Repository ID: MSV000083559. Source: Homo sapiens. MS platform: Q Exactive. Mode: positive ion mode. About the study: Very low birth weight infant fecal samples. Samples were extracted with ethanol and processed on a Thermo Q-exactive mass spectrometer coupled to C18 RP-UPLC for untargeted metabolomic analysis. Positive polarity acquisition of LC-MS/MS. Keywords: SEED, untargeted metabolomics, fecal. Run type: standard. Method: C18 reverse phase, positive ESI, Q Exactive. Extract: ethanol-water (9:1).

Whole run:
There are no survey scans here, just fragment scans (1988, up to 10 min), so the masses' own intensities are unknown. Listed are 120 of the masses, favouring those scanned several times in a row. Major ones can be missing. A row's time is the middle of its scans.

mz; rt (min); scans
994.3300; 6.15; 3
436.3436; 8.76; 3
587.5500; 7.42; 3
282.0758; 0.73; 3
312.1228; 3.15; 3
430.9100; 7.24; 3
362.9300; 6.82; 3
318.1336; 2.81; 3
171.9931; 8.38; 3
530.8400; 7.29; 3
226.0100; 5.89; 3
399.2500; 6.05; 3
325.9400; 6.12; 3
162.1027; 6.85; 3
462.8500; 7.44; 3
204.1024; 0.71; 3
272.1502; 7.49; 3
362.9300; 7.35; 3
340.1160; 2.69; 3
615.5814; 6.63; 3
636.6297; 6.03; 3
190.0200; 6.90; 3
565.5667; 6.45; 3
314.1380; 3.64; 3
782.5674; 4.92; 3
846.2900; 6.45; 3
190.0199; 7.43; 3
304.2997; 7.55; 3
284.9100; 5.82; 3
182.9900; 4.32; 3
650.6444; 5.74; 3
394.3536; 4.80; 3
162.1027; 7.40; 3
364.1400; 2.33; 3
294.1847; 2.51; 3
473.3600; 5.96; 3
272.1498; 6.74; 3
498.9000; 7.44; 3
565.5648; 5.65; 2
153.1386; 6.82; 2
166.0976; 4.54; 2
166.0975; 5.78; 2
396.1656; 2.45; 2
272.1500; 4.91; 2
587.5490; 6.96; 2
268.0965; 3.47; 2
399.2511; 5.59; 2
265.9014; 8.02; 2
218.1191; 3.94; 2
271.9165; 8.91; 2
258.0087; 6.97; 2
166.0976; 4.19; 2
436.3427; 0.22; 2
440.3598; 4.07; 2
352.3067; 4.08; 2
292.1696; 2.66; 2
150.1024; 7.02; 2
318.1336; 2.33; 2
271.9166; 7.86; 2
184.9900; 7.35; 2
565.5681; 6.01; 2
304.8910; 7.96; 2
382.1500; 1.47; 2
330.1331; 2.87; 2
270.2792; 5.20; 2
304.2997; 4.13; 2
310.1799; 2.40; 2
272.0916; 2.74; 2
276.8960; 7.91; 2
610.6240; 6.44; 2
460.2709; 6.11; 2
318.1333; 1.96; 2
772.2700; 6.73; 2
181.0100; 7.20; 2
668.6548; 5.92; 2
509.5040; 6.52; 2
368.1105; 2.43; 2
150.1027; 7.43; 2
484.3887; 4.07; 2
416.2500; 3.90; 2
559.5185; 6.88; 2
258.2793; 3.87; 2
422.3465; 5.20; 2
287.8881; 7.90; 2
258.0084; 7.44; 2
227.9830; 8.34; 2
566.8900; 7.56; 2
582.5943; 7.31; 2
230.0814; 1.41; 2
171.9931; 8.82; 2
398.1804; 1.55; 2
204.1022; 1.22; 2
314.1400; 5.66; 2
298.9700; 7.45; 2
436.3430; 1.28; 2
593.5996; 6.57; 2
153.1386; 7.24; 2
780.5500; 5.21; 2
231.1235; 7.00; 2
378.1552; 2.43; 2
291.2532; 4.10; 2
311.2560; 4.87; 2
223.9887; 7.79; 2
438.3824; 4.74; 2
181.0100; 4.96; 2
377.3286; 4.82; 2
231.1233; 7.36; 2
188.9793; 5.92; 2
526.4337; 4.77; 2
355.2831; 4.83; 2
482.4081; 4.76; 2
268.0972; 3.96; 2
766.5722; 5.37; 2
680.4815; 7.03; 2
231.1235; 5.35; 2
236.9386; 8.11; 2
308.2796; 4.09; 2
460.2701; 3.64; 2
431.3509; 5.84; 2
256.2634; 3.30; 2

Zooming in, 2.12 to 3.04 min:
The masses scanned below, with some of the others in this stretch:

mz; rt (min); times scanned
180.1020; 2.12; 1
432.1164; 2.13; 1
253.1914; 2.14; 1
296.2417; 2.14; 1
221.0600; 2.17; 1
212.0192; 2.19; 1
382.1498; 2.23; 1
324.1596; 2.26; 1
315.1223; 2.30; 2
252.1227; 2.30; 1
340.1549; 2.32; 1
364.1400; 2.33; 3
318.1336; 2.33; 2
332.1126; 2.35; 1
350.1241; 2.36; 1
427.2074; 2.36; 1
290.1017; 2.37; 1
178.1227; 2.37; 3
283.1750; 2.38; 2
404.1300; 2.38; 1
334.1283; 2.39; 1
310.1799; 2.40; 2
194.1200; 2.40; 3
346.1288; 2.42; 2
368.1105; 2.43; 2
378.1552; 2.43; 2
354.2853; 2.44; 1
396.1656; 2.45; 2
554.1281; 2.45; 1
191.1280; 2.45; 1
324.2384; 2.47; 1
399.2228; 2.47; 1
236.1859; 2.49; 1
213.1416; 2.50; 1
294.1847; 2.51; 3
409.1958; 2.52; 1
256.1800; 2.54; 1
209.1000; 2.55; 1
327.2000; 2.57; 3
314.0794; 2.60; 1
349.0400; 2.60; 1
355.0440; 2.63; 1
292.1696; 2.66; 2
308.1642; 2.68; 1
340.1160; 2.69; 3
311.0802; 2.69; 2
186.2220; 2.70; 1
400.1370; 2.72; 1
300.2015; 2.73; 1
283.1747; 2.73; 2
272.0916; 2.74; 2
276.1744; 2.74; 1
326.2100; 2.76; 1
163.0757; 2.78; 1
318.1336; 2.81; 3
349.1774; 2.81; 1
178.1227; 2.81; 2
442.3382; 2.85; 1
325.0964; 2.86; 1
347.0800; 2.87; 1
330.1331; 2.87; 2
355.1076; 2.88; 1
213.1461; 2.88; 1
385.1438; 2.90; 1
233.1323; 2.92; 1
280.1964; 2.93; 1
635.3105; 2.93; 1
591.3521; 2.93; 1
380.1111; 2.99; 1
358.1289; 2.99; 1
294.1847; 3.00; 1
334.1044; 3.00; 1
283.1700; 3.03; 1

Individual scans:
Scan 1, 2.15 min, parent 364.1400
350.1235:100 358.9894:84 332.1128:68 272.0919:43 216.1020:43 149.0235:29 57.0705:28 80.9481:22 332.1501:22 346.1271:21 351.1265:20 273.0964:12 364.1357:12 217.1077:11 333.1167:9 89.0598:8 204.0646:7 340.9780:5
Ion formula probably C18H22NO7+. Another ion of the same compound would help confirm this. Confidence 0.68.

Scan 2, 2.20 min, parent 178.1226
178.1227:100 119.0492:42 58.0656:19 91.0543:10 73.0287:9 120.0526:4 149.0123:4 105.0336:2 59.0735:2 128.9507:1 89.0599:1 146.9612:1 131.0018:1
C11H16NO+; most likely C11H16NO as [M]+. No structure assigned. Confidence 0.83.
Chance of each structure for C11H16NO [M]+: trimethyl(phenacyl)azanium, C[N+](C)(C)CC(=O)c1ccccc1 0.52; something else 0.48

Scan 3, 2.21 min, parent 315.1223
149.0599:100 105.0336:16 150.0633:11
Likely Diethylene glycol dibenzoate, O=C(OCCOCCOC(=O)c1ccccc1)c1ccccc1 (C18H18O5, [M+H]+). Confidence 0.84.
Chance of each structure for C18H18O5 [M+H]+: Diethylene glycol dibenzoate, O=C(OCCOCCOC(=O)c1ccccc1)c1ccccc1 0.84; something else 0.16

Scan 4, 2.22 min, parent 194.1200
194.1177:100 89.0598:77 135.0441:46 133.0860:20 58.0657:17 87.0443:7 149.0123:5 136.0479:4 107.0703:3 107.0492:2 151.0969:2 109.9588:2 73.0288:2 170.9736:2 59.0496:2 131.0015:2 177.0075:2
C11H16NO2+; most likely C11H15NO2 as [M+H]+. No structure assigned. Confidence 0.87.

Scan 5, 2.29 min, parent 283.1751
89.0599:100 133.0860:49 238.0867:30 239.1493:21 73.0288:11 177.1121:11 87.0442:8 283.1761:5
Putatively Hexaethylene glycol (C12H26O7, [M+H]+): C(COCCOCCO)OCCOCCOCCO Regioisomers cannot be ruled out by MS2. Belongs to Organic oxygen compounds > Organooxygen compounds.

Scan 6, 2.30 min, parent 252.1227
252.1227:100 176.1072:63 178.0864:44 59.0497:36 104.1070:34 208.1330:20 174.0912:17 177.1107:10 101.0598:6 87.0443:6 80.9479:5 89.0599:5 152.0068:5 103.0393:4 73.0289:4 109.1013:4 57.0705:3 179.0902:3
C13H18NO4+; most likely C13H17NO4 as [M+H]+. No structure assigned. Confidence 0.90.
Chance of each structure for C13H17NO4 [M+H]+: C=CC1=CC(C(C)(C)C(=O)O)C=CN1C(=O)OC 0.05; COC(=O)c1c(C=C(C)C(=O)O)c(C)n(C)c1C 0.05; something else 0.90

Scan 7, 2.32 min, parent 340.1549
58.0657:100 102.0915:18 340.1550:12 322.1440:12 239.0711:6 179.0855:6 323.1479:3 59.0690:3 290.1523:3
The ion is C20H22NO4+. This scan alone may not settle the call. Confidence 0.91.

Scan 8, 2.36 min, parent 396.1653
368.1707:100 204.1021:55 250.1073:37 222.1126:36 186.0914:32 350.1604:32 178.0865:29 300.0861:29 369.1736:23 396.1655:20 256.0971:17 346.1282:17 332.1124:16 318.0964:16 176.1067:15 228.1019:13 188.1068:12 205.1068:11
C19H26NO8+; most likely C19H25NO8 as [M+H]+. No structure assigned. Confidence 0.89.

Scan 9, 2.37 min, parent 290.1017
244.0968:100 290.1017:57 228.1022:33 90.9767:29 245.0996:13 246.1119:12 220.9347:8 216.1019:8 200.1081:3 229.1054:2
Formula only (level 4): ion C15H16NO5+; adduct uncertain.

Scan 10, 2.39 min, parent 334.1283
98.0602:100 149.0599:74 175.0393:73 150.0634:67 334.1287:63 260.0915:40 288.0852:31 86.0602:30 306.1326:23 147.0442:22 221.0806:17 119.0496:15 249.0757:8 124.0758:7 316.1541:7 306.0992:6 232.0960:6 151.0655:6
C17H20NO6+; most likely C17H19NO6 as [M+H]+. No structure assigned. Confidence 0.91.

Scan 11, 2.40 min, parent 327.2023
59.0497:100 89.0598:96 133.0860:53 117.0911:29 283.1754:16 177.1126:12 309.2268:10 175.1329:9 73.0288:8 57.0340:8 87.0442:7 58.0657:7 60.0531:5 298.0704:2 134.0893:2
heptaethylene glycol, OCCOCCOCCOCCOCCOCCOCCO; C14H30O8, [M+H]+. No standard was run. Confidence 0.92. Likely class: Organooxygen compounds.
Chance of each structure for C14H30O8 [M+H]+: heptaethylene glycol, OCCOCCOCCOCCOCCOCCOCCO 0.92; something else 0.08

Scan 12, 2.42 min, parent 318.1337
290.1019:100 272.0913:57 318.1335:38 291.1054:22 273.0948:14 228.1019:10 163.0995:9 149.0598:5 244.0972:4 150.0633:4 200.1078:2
C17H20NO5+; most likely C17H19NO5 as [M+H]+. No structure assigned. Confidence 0.88.

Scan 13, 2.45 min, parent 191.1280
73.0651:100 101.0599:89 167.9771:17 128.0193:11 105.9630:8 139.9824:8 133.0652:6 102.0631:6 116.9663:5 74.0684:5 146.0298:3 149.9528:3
C9H19O4+; most likely C9H18O4 as [M+H]+. No structure assigned. Confidence 0.93.
Chance of each structure for C9H18O4 [M+H]+: 1-(1-methoxypropan-2-yloxy)propan-2-yl acetate, COCC(C)OCC(C)OC(C)=O 0.35; something else 0.65

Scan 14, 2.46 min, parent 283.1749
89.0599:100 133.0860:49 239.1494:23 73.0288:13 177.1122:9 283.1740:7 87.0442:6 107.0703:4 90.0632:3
[M+H]+, C12H26O7, OCCOCCOCCOCCOCCOCCO, Hexaethylene glycol [level 2]. Compound class: Organic oxygen compounds / Organooxygen compounds.

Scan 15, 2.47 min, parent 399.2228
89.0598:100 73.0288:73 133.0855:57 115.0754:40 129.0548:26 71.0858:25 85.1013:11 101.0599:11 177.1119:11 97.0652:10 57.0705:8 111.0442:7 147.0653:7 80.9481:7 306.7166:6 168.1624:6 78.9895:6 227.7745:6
C17H35O10+; most likely C17H34O10 as [M+H]+. No structure assigned. Confidence 0.88.
Chance of each structure for C17H34O10 [M+H]+: O=COCCOCCOCCOCCOCCOCCOCCOCCO (in silico) 0.17; O=C(O)CCOCCOCCOCCOCCOCCOCCOCCO 0.15; something else 0.68

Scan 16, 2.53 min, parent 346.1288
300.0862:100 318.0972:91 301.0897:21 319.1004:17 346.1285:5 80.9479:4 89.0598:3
C18H20NO6+; most likely C18H19NO6 as [M+H]+. No structure assigned. Confidence 0.95.

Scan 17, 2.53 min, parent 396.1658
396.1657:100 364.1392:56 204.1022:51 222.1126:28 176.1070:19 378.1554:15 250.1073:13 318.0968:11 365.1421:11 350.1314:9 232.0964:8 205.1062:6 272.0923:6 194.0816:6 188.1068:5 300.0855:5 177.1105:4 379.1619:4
Ion formula probably C19H26NO8+. Another ion of the same compound would help confirm this. Confidence 0.63.

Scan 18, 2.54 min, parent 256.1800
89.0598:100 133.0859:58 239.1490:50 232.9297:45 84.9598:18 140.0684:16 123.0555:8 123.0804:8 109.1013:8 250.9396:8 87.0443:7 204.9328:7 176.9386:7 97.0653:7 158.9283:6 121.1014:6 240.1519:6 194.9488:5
Fragments with one fitting formula: 121.1014 C9H13+, 109.1013 C8H13+.

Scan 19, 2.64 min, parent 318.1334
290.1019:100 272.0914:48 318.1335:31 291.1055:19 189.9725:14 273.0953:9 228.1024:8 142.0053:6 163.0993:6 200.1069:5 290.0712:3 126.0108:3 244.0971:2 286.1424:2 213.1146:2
Formula only (level 4): ion C17H20NO5+; adduct uncertain.

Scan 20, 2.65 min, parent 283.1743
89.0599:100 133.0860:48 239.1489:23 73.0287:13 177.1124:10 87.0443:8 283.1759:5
Neutral formula C12H26O7 ([M+H]+); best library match Hexaethylene glycol, SMILES OCCOCCOCCOCCOCCOCCO. Class: Organic oxygen compounds > Organooxygen compounds.

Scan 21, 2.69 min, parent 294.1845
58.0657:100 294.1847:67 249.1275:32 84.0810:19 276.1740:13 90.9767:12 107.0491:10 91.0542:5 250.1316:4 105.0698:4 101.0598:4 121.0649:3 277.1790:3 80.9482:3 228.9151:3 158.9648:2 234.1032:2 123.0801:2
C20H24NO+; most likely C20H23NO as [M+H]+. No structure assigned. Confidence 0.93. Likely class: Dibenzocycloheptenes.
Chance of each structure for C20H23NO [M+H]+: CN(C)CCC=C1c2ccccc2CCc2cc(O)ccc21 0.22; CN(C)CCC=C1c2ccccc2CCc2ccc(O)cc21 0.10; CN(C)CCC=C1c2ccccc2CCc2c(O)cccc21 (in silico) 0.03; something else 0.65

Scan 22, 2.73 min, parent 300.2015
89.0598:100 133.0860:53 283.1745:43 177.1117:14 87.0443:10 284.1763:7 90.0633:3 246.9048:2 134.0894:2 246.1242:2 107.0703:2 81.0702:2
Hexaethylene glycol, OCCOCCOCCOCCOCCOCCO; C12H26O7, [M+NH4]+. No standard was run. Confidence 0.93. Likely class: Organooxygen compounds.
Chance of each structure for C12H26O7 [M+NH4]+: Hexaethylene glycol, OCCOCCOCCOCCOCCOCCO 0.93; something else 0.07

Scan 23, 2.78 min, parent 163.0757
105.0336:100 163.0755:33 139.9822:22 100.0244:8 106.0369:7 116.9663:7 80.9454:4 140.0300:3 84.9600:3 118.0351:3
The ion is C10H11O2+. May be an in-source fragment. Confidence 1.00.

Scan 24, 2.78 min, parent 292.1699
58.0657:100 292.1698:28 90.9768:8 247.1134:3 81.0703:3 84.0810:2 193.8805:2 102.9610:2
C20H22NO+; most likely C20H21NO as [M+H]+. No structure assigned. Confidence 0.85.
Chance of each structure for C20H21NO [M+H]+: Cotriptyline, CN(C)CC(=O)C=C1c2ccccc2CCc2ccccc21 0.31; something else 0.69

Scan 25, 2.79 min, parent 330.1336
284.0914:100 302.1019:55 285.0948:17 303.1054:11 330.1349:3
C18H20NO5+; most likely C18H19NO5 as [M+H]+. No structure assigned. Confidence 0.98.

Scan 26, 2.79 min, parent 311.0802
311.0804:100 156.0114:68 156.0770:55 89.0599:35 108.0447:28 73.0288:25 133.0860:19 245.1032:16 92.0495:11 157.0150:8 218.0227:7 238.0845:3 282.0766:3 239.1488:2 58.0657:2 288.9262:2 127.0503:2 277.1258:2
Formula C12H14N4O4S, ion [M+H]+. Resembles Sulfadimethoxine (c1cc(S(=O)(=O)Nc2cc(OC)nc(OC)n2)ccc1N) but not peak for peak; possibly an isomer. The spectrum does not separate it from Sulfadoxine (COc1ncnc(NS(=O)(=O)c2ccc(N)cc2)c1OC). Compound class: Benzenoids > Benzene and substituted derivatives.

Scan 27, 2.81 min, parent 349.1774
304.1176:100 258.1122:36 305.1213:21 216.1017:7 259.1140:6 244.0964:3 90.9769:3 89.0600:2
Candidate ion formulas, none certain: C18H25N2O5+, score 0.10.

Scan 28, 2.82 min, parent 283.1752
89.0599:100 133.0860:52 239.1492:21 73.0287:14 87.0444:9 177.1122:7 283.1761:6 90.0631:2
Hexaethylene glycol, C12H26O7, [M+H]+, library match (level 2). SMILES OCCOCCOCCOCCOCCOCCO. Class: Organic oxygen compounds / Organooxygen compounds.

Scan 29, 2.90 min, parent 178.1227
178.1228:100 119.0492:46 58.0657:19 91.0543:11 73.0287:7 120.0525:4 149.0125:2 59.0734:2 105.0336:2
The ion is C11H16NO+. Confidence 1.00. Likely class: Benzene and substituted derivatives.
Chance of each structure for C11H16NO [M]+: (3-formylphenyl)methyl-trimethylazanium, C[N+](C)(C)Cc1cccc(C=O)c1 0.34; (2-formylphenyl)methyl-trimethylazanium, C[N+](C)(C)Cc1ccccc1C=O 0.27; trimethyl(phenacyl)azanium, C[N+](C)(C)CC(=O)c1ccccc1 0.16; (4-formylphenyl)methyl-trimethylazanium, C[N+](C)(C)Cc1ccc(C=O)cc1 0.04; something else 0.19

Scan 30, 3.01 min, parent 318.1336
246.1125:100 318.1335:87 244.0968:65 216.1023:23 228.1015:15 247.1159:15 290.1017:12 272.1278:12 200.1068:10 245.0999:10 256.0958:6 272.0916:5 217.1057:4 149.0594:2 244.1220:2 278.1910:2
C17H20NO5+; most likely C17H19NO5 as [M+H]+. No structure assigned. Confidence 0.95.

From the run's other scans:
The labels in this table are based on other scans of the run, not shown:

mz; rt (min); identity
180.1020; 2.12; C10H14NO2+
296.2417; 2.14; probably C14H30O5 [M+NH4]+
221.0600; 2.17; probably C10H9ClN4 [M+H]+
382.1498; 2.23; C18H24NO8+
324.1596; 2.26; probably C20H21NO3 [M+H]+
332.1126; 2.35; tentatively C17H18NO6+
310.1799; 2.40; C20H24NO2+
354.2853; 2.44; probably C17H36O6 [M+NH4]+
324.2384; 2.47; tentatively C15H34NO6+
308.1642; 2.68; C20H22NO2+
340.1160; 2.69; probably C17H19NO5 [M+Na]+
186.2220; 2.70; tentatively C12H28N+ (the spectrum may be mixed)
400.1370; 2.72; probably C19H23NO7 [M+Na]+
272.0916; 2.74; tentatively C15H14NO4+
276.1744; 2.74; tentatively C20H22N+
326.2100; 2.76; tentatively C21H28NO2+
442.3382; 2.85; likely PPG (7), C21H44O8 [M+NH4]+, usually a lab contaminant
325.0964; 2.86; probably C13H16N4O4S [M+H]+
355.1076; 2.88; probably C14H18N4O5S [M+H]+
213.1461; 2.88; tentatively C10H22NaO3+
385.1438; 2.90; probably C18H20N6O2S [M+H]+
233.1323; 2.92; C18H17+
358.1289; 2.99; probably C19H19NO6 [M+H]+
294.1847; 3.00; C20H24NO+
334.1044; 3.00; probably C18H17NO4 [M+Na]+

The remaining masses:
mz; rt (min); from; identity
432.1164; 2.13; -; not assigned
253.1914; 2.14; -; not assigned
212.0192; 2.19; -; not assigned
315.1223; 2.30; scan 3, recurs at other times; likely Diethylene glycol dibenzoate, C18H18O5 [M+H]+, usually a lab contaminant (perhaps background, or a peak's tail)
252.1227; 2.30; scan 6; probably C13H17NO4 [M+H]+
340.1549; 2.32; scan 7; probably C20H22NO4+
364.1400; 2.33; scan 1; tentatively C18H22NO7+
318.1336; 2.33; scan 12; probably C17H19NO5 [M+H]+
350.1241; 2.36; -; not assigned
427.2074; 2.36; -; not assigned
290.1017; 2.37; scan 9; C15H16NO5+
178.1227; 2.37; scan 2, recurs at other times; probably C11H16NO [M]+ (perhaps background, or a peak's tail)
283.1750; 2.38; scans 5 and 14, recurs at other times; putatively Hexaethylene glycol, C12H26O7 [M+H]+, usually a lab contaminant (perhaps background, or a peak's tail)
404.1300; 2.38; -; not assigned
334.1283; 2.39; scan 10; probably C17H19NO6 [M+H]+
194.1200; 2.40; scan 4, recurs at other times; probably C11H15NO2 [M+H]+ (perhaps background, or a peak's tail)
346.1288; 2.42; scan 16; probably C18H19NO6 [M+H]+
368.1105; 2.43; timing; probably [M+Na]+ of the molecule that gives 346.1288 (C18H19NO6)
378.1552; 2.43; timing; probably [M+H-H2O]+ of the molecule that gives 396.1656 (C19H25NO8)
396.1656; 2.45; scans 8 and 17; probably C19H25NO8 [M+H]+
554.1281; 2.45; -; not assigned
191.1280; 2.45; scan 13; probably C9H18O4 [M+H]+
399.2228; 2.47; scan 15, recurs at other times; probably C17H34O10 [M+H]+ (perhaps background, or a peak's tail)
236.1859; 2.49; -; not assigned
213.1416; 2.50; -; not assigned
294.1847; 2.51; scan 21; probably C20H23NO [M+H]+
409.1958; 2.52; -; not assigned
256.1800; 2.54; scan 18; not assigned
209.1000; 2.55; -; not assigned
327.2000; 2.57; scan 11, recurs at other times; heptaethylene glycol, C14H30O8 [M+H]+, usually a lab contaminant (perhaps background, or a peak's tail)
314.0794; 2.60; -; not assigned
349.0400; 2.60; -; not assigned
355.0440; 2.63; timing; probably [M+2Na-H]+ of the molecule that gives 311.0802 (tentatively Sulfadimethoxine or an isomer), often an added standard
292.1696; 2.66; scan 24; probably C20H21NO [M+H]+
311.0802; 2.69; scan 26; tentatively Sulfadimethoxine or an isomer, C12H14N4O4S [M+H]+, often an added standard
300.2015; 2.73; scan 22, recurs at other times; Hexaethylene glycol, C12H26O7 [M+NH4]+, usually a lab contaminant (perhaps background, or a peak's tail)
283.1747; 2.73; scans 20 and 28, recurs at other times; putatively Hexaethylene glycol, C12H26O7 [M+H]+, usually a lab contaminant (perhaps background, or a peak's tail)
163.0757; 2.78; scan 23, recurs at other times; C10H11O2+ (perhaps background, or a peak's tail)
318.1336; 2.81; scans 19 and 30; probably C17H19NO5 [M+H]+
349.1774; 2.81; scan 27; not assigned
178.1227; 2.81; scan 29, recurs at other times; C11H16NO+ (perhaps background, or a peak's tail)
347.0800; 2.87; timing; probably [M+Na]+ of the molecule that gives 325.0964 (C13H16N4O4S)
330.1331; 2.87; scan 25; probably C18H19NO5 [M+H]+
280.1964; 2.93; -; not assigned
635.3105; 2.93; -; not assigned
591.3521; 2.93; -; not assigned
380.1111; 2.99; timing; probably [M+Na]+ of the molecule that gives 358.1289 (C19H19NO6)
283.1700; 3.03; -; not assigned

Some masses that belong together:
- At 2.42 min, 2 masses probably come from one molecule, C18H19NO6: 346.1288 [M+H]+ and 368.1105 [M+Na]+.
- At 2.45 min, 2 masses probably come from one molecule, C19H25NO8: 396.1656 [M+H]+ and 378.1552 [M+H-H2O]+.
- At 2.69 min, 2 masses probably come from one molecule, tentatively Sulfadimethoxine or an isomer (C12H14N4O4S), often an added standard: 311.0802 [M+H]+ and 355.0440 [M+2Na-H]+.
- At 2.86 min, 2 masses probably come from one molecule, C13H16N4O4S: 325.0964 [M+H]+ and 347.0800 [M+Na]+.
- At 2.99 min, 2 masses probably come from one molecule, C19H19NO6: 358.1289 [M+H]+ and 380.1111 [M+Na]+.